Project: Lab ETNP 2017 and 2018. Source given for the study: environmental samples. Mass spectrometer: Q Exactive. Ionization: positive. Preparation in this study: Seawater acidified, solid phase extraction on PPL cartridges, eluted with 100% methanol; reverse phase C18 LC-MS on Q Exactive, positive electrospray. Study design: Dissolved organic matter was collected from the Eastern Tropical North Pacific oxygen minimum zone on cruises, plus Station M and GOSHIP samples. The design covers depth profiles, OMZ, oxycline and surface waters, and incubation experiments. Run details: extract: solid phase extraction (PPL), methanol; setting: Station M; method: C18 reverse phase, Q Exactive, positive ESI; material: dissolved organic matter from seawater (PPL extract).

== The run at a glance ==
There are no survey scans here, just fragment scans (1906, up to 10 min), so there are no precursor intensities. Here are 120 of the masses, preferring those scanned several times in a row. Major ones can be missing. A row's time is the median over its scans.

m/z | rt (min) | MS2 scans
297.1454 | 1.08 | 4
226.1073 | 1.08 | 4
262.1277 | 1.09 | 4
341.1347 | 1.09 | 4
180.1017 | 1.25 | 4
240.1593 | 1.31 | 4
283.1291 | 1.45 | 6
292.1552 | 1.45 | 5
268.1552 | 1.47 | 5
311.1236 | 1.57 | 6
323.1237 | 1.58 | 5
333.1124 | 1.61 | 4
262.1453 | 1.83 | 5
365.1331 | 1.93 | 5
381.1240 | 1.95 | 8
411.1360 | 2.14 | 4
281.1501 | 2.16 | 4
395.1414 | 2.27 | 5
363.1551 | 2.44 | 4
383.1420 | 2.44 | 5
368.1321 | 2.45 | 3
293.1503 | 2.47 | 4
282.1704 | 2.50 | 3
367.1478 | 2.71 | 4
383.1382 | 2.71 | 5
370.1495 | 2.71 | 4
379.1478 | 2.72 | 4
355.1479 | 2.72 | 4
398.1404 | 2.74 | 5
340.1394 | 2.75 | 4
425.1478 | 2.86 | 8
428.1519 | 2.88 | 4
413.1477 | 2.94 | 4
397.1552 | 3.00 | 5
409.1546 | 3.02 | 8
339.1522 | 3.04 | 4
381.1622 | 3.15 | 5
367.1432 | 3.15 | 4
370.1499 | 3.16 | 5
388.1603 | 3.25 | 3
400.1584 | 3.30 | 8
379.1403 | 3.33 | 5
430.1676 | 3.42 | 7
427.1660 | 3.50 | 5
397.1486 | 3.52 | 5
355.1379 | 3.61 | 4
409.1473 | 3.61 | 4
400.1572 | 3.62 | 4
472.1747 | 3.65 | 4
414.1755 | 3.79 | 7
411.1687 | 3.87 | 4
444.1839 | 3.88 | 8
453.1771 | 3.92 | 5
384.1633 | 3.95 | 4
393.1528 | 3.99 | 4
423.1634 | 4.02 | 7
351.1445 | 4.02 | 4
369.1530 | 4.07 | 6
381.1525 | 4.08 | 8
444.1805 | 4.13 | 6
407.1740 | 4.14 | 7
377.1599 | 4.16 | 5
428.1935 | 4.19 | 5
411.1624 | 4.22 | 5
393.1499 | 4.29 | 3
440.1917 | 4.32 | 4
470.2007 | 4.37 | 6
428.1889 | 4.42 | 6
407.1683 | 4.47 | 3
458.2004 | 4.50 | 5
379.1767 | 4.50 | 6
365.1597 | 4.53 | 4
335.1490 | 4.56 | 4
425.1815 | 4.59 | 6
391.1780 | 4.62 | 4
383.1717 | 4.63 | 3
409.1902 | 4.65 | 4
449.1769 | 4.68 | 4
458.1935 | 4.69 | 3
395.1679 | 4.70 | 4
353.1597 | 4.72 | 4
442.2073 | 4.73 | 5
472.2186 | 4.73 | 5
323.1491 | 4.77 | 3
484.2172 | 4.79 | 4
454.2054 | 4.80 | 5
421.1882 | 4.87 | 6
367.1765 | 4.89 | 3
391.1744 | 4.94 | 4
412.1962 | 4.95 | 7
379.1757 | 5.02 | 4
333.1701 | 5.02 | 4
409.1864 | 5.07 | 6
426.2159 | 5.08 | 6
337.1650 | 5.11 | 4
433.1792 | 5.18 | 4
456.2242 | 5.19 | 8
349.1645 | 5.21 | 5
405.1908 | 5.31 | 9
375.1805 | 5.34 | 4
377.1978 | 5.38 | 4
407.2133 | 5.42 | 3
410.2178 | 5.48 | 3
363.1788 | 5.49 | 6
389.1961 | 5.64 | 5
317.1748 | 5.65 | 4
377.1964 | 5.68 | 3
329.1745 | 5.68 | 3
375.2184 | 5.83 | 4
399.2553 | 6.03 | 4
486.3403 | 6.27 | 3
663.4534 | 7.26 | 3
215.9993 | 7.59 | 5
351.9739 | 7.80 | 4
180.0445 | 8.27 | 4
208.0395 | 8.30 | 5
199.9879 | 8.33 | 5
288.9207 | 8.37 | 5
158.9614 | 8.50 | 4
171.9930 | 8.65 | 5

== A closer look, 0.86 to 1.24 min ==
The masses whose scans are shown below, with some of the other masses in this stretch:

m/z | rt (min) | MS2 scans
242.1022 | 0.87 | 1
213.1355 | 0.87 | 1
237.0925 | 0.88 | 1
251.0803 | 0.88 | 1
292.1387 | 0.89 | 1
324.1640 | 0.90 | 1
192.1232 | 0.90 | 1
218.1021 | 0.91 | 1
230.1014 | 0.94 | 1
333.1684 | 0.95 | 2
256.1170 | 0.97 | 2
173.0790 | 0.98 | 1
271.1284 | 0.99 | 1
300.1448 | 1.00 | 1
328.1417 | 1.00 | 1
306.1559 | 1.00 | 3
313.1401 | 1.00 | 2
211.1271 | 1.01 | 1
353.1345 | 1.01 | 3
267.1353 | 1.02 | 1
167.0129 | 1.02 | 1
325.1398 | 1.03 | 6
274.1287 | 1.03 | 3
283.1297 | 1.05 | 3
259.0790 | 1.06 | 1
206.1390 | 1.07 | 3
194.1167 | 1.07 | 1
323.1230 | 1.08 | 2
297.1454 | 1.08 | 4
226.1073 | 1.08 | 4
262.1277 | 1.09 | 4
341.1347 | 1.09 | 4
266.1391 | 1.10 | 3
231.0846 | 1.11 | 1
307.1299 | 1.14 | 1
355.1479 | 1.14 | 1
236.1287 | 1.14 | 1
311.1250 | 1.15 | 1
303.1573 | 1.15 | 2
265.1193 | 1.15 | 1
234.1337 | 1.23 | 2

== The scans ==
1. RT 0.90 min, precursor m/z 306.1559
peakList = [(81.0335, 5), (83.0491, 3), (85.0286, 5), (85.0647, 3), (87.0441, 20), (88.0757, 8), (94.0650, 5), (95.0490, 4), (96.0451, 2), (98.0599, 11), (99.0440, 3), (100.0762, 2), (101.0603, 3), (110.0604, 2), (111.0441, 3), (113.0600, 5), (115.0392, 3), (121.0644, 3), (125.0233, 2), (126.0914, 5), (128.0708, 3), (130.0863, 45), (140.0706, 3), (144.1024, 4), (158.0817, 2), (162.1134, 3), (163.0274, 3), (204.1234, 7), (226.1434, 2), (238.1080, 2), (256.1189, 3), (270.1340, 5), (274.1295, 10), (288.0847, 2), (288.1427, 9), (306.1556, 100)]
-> Ion formula C13H24NO7+; adduct and structure open. (p = 1.00).
Peaks: 306.1556 C13H24NO7+ precursor; 274.1295 C12H20NO6+; 270.1340 C13H20NO5+; 256.1189 C12H18NO5+; 238.1080 C12H16NO4+; 226.1434 C12H20NO3+; 204.1234 C9H18NO4+; 162.1134 C7H16NO3+; 158.0817 C7H12NO3+; 144.1024 C7H14NO2+; 140.0706 C7H10NO2+; 130.0863 C6H12NO2+; 128.0708 C6H10NO2+; 126.0914 C7H12NO+; 125.0233 C6H5O3+; 121.0644 C8H9O+; 115.0392 C5H7O3+; 113.0600 C6H9O2+; 111.0441 C6H7O2+; 110.0604 C6H8NO+; 101.0603 C5H9O2+; 100.0762 C5H10NO+; 99.0440 C5H7O2+; 98.0599 C5H8NO+; 96.0451 C5H6NO+; 95.0490 C6H7O+; 94.0650 C6H8N+; 88.0757 C4H10NO+; 87.0441 C4H7O2+; 85.0647 C5H9O+; 85.0286 C4H5O2+; 83.0491 C5H7O+; 81.0335 C5H5O+

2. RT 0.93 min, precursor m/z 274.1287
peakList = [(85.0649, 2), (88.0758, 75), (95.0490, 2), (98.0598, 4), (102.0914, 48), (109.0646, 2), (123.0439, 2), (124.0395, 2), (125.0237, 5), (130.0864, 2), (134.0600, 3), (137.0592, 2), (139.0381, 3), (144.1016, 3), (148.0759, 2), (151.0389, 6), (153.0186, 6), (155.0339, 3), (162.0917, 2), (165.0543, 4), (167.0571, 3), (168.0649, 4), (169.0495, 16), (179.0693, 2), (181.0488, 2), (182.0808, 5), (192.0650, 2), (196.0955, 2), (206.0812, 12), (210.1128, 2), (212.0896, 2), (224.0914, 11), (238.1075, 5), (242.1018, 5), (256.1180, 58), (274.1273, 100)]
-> Ion formula C12H20NO6+; adduct and structure open. (p = 0.99).
Peaks: 274.1273 C12H20NO6+ precursor; 256.1180 C12H18NO5+; 242.1018 C11H16NO5+; 238.1075 C12H16NO4+; 224.0914 C11H14NO4+; 206.0812 C11H12NO3+; 182.0808 C9H12NO3+; 169.0495 C8H9O4+; 168.0649 C8H10NO3+; 165.0543 C9H9O3+; 125.0237 C6H5O3+; 102.0914 C5H12NO+; 98.0598 C5H8NO+; 88.0758 C4H10NO+

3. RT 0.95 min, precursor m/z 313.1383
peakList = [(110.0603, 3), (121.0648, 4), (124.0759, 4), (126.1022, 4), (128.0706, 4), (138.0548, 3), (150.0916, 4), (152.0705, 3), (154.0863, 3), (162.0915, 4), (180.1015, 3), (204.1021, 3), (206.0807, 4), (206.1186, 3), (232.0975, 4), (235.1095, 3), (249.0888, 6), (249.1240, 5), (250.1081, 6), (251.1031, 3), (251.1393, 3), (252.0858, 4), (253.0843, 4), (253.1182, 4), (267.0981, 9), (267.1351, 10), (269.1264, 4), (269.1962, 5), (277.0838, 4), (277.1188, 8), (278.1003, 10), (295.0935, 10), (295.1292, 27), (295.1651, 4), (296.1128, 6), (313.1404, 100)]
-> Mass differences fit NH3 to 296.1128, H2O + NH3 to 278.1003, C2H4O2 to 253.1182. Fragments with one fitting formula: 154.0863 C8H12NO2+, 150.0916 C9H12NO+, 128.0706 C6H10NO2+, 126.1022 C6H12N3+, 124.0759 C7H10NO+, 121.0648 C8H9O+, 110.0603 C6H8NO+. Formula: undetermined. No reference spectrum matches.

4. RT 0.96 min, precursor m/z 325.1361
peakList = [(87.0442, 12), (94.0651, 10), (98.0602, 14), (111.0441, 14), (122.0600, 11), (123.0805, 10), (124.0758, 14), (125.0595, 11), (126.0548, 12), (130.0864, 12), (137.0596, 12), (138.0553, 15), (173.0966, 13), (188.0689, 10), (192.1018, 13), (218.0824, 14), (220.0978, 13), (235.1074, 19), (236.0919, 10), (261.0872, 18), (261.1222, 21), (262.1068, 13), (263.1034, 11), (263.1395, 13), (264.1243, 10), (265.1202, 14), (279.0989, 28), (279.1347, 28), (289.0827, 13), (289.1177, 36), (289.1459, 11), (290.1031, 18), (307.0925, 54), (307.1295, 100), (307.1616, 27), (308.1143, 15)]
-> Fragments with one fitting formula: 138.0553 C7H8NO2+, 130.0864 C6H12NO2+, 124.0758 C7H10NO+, 123.0805 C8H11O+, 122.0600 C7H8NO+, 111.0441 C6H7O2+, 98.0602 C5H8NO+, 94.0651 C6H8N+, 87.0442 C4H7O2+. Formula: undetermined. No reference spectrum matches.

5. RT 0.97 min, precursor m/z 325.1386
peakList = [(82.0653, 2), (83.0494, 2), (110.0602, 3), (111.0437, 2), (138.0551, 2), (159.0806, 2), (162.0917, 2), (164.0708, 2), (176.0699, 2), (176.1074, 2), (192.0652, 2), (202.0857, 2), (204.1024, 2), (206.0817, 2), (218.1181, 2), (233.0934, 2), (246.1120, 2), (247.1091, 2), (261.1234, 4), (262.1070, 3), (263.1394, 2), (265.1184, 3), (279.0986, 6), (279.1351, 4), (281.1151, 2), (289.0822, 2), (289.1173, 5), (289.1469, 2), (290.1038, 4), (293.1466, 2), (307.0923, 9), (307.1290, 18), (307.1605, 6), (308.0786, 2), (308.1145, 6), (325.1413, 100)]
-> Ion formula probably C15H21N2O6+. (p = 0.81).
Peaks: 325.1413 C15H21N2O6+ precursor; 308.1145 C15H18NO6+; 307.1290 C15H19N2O5+; 290.1038 C15H16NO5+; 289.1173 C15H17N2O4+; 279.1351 C14H19N2O4+; 279.0986 C13H15N2O5+; 265.1184 C13H17N2O4+; 263.1394 C14H19N2O3+; 262.1070 C14H16NO4+; 261.1234 C14H17N2O3+; 247.1091 C13H15N2O3+; 246.1120 C14H16NO3+; 218.1181 C13H16NO2+; 206.0817 C11H12NO3+; 204.1024 C12H14NO2+; 202.0857 C12H12NO2+; 192.0652 C10H10NO3+; 176.1074 C11H14NO+; 176.0699 C10H10NO2+; 164.0708 C9H10NO2+; 162.0917 C10H12NO+; 159.0806 C11H11O+; 138.0551 C7H8NO2+; 111.0437 C6H7O2+; 110.0602 C6H8NO+; 83.0494 C5H7O+; 82.0653 C5H8N+

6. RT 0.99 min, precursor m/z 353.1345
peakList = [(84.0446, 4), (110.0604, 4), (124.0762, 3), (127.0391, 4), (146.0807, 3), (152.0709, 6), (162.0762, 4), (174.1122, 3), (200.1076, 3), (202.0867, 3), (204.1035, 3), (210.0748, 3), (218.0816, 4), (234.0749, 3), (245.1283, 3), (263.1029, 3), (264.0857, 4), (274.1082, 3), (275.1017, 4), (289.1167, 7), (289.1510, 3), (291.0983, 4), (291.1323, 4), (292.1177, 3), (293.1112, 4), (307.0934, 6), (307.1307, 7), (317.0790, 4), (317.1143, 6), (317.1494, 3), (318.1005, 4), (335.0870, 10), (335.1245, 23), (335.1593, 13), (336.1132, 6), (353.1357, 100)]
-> Ion formula probably C16H21N2O7+. (p = 0.87).
Peaks: 353.1357 C16H21N2O7+ precursor; 335.1245 C16H19N2O6+; 317.1143 C16H17N2O5+; 307.0934 C14H15N2O6+; 292.1177 C15H18NO5+; 291.0983 C14H15N2O5+; 289.1167 C12H19NO7+•; 275.1017 C14H15N2O4+; 274.1082 C15H16NO4+; 264.0857 C13H14NO5+; 263.1029 C13H15N2O4+; 245.1283 C14H17N2O2+; 218.0816 C12H12NO3+; 202.0867 C12H12NO2+; 200.1076 C13H14NO+; 174.1122 C8H16NO3+; 162.0762 C6H12NO4+; 152.0709 C8H10NO2+; 146.0807 C6H12NO3+; 127.0391 C6H7O3+; 124.0762 C7H10NO+; 110.0604 C6H8NO+; 84.0446 C4H6NO+

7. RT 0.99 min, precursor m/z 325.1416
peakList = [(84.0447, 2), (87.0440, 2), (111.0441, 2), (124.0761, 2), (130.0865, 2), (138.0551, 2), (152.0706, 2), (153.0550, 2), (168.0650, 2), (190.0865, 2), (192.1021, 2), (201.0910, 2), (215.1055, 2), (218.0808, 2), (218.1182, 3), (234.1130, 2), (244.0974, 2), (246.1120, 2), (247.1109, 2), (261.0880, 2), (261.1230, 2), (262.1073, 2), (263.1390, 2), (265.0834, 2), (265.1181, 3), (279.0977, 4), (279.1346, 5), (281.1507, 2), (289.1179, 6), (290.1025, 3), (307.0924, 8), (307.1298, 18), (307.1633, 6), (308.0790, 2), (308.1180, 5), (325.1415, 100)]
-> Ion C15H21N2O6+, likely [M+H]+ of C15H20N2O6; structure open. (p = 0.73).
Peaks: 325.1415 C15H21N2O6+ precursor; 307.1298 C15H19N2O5+; 290.1025 C15H16NO5+; 289.1179 C15H17N2O4+; 281.1507 C14H21N2O4+; 279.1346 C14H19N2O4+; 279.0977 C13H15N2O5+; 265.1181 C13H17N2O4+; 265.0834 C12H13N2O5+; 263.1390 C14H19N2O3+; 262.1073 C14H16NO4+; 261.1230 C14H17N2O3+; 261.0880 C13H13N2O4+; 246.1120 C14H16NO3+; 244.0974 C14H14NO3+; 234.1130 C13H16NO3+; 218.1182 C13H16NO2+; 218.0808 C12H12NO3+; 201.0910 C13H13O2+; 192.1021 C11H14NO2+; 190.0865 C11H12NO2+; 168.0650 C8H10NO3+; 153.0550 C8H9O3+; 152.0706 C8H10NO2+; 138.0551 C7H8NO2+; 130.0865 C6H12NO2+; 124.0761 C7H10NO+; 111.0441 C6H7O2+; 87.0440 C4H7O2+; 84.0447 C4H6NO+

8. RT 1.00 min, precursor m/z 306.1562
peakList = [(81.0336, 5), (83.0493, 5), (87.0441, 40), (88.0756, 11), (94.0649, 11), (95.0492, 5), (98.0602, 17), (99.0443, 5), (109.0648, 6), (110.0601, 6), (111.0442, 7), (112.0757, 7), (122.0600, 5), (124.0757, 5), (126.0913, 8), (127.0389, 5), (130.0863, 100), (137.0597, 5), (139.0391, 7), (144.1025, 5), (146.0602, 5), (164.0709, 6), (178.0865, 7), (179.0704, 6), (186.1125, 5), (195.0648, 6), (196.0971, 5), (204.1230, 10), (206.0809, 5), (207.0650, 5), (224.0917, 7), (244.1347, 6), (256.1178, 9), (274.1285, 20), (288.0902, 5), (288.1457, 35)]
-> Ion formula C13H24NO7+; adduct and structure open. (p = 1.00).
Peaks: 288.1457 C13H22NO6+; 274.1285 C12H20NO6+; 256.1178 C12H18NO5+; 224.0917 C11H14NO4+; 207.0650 C11H11O4+; 206.0809 C11H12NO3+; 204.1230 C9H18NO4+; 196.0971 C10H14NO3+; 195.0648 C10H11O4+; 186.1125 C9H16NO3+; 179.0704 C10H11O3+; 178.0865 C10H12NO2+; 164.0709 C9H10NO2+; 146.0602 C9H8NO+; 144.1025 C7H14NO2+; 139.0391 C7H7O3+; 137.0597 C8H9O2+; 130.0863 C6H12NO2+; 127.0389 C6H7O3+; 126.0913 C7H12NO+; 124.0757 C7H10NO+; 122.0600 C7H8NO+; 112.0757 C6H10NO+; 111.0442 C6H7O2+; 110.0601 C6H8NO+; 109.0648 C7H9O+; 99.0443 C5H7O2+; 98.0602 C5H8NO+; 95.0492 C6H7O+; 94.0649 C6H8N+; 88.0756 C4H10NO+; 87.0441 C4H7O2+; 83.0493 C5H7O+; 81.0336 C5H5O+

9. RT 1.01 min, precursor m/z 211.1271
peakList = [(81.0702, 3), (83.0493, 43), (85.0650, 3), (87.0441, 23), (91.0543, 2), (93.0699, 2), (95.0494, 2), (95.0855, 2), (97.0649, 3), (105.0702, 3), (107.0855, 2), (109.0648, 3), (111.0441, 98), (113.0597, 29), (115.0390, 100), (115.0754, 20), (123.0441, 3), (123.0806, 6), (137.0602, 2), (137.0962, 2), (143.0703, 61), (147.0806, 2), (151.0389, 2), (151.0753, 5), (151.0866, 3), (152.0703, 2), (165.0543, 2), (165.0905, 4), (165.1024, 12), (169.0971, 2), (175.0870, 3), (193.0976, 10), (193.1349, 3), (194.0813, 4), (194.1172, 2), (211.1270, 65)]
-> Formula: undetermined. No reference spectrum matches.

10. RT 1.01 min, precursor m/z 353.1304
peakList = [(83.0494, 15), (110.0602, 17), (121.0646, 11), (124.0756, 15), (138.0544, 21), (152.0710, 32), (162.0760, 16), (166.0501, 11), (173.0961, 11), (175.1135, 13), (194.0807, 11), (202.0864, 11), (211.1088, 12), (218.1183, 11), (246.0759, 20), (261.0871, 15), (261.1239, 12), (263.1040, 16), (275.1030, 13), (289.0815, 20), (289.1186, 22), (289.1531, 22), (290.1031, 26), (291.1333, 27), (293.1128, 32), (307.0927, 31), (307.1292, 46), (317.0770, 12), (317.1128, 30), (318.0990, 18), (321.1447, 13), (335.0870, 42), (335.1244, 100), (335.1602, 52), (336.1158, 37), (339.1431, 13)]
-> Fragments with one fitting formula: 152.0710 C8H10NO2+, 110.0602 C6H8NO+, 83.0494 C5H7O+. Formula: undetermined. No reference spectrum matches.

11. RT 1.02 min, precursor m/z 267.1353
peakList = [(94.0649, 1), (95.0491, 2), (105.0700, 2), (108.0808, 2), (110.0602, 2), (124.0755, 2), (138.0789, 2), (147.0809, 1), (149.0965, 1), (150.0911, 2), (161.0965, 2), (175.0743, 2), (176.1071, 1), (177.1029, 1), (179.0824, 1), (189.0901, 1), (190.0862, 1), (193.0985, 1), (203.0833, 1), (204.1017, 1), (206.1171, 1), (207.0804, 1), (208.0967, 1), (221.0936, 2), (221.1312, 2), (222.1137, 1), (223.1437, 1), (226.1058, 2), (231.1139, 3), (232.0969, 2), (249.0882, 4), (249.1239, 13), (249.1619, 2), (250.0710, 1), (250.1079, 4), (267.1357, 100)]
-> Mass differences fit NH3 to 250.1079, H2O to 249.1239, 2 H2O to 231.1139, C2H6O to 221.0936. Fragments with one fitting formula: 149.0965 C10H13O+, 110.0602 C6H8NO+, 108.0808 C7H10N+, 105.0700 C8H9+, 95.0491 C6H7O+, 94.0649 C6H8N+. Formula: undetermined. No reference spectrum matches.

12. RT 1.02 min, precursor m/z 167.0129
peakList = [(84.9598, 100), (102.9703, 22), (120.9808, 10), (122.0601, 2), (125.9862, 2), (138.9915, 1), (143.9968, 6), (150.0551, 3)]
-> Likely inorganic or metal-containing ion. (p = 0.80)

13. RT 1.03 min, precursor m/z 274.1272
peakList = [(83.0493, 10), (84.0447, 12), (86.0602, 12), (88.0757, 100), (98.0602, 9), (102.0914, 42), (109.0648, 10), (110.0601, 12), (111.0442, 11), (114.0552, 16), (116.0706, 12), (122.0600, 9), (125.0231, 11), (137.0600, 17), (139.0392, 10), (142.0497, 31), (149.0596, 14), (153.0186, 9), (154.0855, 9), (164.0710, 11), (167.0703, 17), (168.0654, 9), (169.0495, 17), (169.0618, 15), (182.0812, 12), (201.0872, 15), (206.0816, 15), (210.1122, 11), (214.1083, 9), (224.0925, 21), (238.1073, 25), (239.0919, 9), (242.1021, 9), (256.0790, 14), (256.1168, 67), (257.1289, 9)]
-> Mass differences fit H2O to 256.1168, 2 H2O to 238.1073, CH2O2 + H2O to 210.1122. Fragments with one fitting formula: 142.0497 C6H8NO3+, 139.0392 C7H7O3+, 122.0600 C7H8NO+, 116.0706 C5H10NO2+, 114.0552 C5H8NO2+, 111.0442 C6H7O2+, 110.0601 C6H8NO+, 109.0648 C7H9O+, 102.0914 C5H12NO+, 98.0602 C5H8NO+, 88.0757 C4H10NO+, 86.0602 C4H8NO+, 84.0447 C4H6NO+, 83.0493 C5H7O+. Formula: undetermined. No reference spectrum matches.

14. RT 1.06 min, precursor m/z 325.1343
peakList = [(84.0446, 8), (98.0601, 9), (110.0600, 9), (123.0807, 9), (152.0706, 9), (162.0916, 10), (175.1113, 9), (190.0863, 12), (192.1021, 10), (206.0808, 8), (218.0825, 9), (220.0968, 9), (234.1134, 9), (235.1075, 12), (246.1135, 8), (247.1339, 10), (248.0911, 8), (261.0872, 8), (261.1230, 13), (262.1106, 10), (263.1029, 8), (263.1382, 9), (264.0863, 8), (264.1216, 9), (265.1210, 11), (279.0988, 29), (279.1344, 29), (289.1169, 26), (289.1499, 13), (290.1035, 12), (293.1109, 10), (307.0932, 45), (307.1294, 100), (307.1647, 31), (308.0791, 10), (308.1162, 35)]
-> Fragments with one fitting formula: 152.0706 C8H10NO2+, 123.0807 C8H11O+, 110.0600 C6H8NO+, 98.0601 C5H8NO+, 84.0446 C4H6NO+. Formula: undetermined. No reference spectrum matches.

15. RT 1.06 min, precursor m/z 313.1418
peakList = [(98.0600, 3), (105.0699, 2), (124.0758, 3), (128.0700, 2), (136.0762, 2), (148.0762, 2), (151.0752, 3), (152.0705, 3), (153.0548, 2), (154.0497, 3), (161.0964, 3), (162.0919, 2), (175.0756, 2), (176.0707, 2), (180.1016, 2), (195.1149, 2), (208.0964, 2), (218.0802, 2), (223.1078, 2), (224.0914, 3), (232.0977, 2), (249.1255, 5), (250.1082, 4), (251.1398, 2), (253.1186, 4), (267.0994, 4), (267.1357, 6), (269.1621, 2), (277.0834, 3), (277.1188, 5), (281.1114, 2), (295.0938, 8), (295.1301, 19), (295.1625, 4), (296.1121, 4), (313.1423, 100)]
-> Mass differences fit CH2O2 to 267.1357, C2H6O to 267.0994, CH2O2 + H2O to 249.1255. Fragments with one fitting formula: 153.0548 C8H9O3+, 136.0762 C8H10NO+, 124.0758 C7H10NO+, 105.0699 C8H9+, 98.0600 C5H8NO+. Formula: undetermined. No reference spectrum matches.

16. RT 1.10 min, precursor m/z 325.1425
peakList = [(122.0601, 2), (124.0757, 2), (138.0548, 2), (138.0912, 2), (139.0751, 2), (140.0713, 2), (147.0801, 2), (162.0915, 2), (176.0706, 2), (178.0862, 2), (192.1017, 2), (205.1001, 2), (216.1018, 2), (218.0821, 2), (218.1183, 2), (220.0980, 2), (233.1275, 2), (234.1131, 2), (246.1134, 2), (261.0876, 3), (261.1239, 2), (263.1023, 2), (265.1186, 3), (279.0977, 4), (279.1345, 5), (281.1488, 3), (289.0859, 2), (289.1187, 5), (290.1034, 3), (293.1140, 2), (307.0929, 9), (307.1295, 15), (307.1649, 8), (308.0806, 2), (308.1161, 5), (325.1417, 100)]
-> Mass differences fit NH3 to 308.1161. Fragments with one fitting formula: 140.0713 C7H10NO2+, 124.0757 C7H10NO+, 122.0601 C7H8NO+. Formula: undetermined. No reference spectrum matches.

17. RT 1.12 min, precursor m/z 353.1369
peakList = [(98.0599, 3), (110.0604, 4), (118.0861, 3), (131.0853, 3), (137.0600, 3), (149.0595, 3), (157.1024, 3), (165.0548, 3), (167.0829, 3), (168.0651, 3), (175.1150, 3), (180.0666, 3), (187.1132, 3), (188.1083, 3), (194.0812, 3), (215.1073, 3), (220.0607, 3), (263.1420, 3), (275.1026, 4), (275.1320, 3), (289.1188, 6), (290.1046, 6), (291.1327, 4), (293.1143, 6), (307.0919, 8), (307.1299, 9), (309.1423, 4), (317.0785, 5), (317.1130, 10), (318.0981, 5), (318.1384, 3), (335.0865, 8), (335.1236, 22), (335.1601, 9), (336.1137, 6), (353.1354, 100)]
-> Fragments with one fitting formula: 131.0853 C10H11+, 118.0861 C5H12NO2+, 110.0604 C6H8NO+. Formula: undetermined. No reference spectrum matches.

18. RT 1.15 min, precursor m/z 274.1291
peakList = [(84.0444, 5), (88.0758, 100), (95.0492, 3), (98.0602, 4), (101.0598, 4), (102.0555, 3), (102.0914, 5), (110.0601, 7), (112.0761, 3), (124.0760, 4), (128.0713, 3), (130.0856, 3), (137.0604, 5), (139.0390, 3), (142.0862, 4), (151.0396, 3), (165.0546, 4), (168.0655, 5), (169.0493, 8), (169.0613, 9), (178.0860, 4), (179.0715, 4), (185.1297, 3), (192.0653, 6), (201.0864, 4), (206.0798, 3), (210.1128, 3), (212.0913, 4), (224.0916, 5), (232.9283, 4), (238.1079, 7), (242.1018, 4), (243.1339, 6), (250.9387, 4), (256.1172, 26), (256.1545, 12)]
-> Ion formula probably C12H20NO6+. (p = 0.55).
Peaks: 256.1172 C12H18NO5+; 242.1018 C11H16NO5+; 238.1079 C12H16NO4+; 224.0916 C11H14NO4+; 192.0653 C10H10NO3+; 178.0860 C10H12NO2+; 169.0493 C8H9O4+; 168.0655 C8H10NO3+; 137.0604 C8H9O2+; 110.0601 C6H8NO+; 102.0914 C5H12NO+; 98.0602 C5H8NO+; 88.0758 C4H10NO+; 84.0444 C4H6NO+

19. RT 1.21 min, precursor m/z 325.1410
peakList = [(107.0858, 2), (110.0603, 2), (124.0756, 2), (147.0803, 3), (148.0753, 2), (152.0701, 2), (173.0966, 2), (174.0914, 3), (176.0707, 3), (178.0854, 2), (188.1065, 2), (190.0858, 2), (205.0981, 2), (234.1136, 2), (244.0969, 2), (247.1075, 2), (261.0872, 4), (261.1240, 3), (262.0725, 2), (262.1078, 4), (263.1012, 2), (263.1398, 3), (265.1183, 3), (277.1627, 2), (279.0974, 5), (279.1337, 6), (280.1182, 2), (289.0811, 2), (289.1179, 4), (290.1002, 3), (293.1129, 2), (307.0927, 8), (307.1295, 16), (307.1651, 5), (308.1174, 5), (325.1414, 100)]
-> Ion C15H21N2O6+, likely [M+H]+ of C15H20N2O6; structure open. (p = 0.72).
Peaks: 325.1414 C15H21N2O6+ precursor; 307.1295 C15H19N2O5+; 293.1129 C14H17N2O5+; 289.1179 C15H17N2O4+; 280.1182 C14H18NO5+; 279.1337 C14H19N2O4+; 279.0974 C13H15N2O5+; 265.1183 C13H17N2O4+; 263.1398 C14H19N2O3+; 262.1078 C14H16NO4+; 262.0725 C13H12NO5+; 261.1240 C14H17N2O3+; 261.0872 C13H13N2O4+; 247.1075 C13H15N2O3+; 244.0969 C14H14NO3+; 234.1136 C13H16NO3+; 205.0981 C11H13N2O2+; 190.0858 C11H12NO2+; 188.1065 C12H14NO+; 176.0707 C10H10NO2+; 174.0914 C11H12NO+; 173.0966 C12H13O+; 152.0701 C8H10NO2+; 148.0753 C9H10NO+; 147.0803 C10H11O+; 124.0756 C7H10NO+; 110.0603 C6H8NO+; 107.0858 C8H11+

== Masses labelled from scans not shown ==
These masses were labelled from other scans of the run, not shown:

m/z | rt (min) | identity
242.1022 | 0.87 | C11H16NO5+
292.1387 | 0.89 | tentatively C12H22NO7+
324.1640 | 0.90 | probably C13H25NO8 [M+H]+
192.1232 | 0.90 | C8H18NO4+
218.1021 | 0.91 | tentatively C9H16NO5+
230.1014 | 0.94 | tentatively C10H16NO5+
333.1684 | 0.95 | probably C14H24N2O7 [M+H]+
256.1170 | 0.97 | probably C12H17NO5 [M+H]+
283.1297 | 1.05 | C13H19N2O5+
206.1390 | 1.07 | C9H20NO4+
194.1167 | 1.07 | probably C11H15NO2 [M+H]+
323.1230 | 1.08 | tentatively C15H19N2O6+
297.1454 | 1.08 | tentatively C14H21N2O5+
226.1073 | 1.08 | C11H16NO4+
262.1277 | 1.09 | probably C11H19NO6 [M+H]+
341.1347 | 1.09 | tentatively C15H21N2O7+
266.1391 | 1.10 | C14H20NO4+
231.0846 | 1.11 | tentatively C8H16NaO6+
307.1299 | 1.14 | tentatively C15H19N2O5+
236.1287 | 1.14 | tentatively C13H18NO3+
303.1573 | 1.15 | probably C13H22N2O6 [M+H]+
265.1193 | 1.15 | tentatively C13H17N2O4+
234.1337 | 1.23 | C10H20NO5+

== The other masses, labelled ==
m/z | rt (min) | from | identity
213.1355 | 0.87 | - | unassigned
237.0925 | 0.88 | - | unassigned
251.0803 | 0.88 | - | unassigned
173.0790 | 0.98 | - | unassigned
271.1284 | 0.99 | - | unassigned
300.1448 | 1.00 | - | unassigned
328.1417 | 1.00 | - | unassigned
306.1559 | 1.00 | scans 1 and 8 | C13H24NO7+
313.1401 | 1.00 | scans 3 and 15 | unassigned
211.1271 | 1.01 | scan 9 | unassigned
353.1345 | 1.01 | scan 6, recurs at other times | tentatively C16H21N2O7+ (perhaps background, or a peak's tail)
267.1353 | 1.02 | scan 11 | unassigned
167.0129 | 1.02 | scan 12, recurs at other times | probably an inorganic or metal-containing ion (perhaps background, or a peak's tail)
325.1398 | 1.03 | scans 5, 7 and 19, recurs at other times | probably C15H20N2O6 [M+H]+ (perhaps background, or a peak's tail)
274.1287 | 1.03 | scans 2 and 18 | C12H20NO6+
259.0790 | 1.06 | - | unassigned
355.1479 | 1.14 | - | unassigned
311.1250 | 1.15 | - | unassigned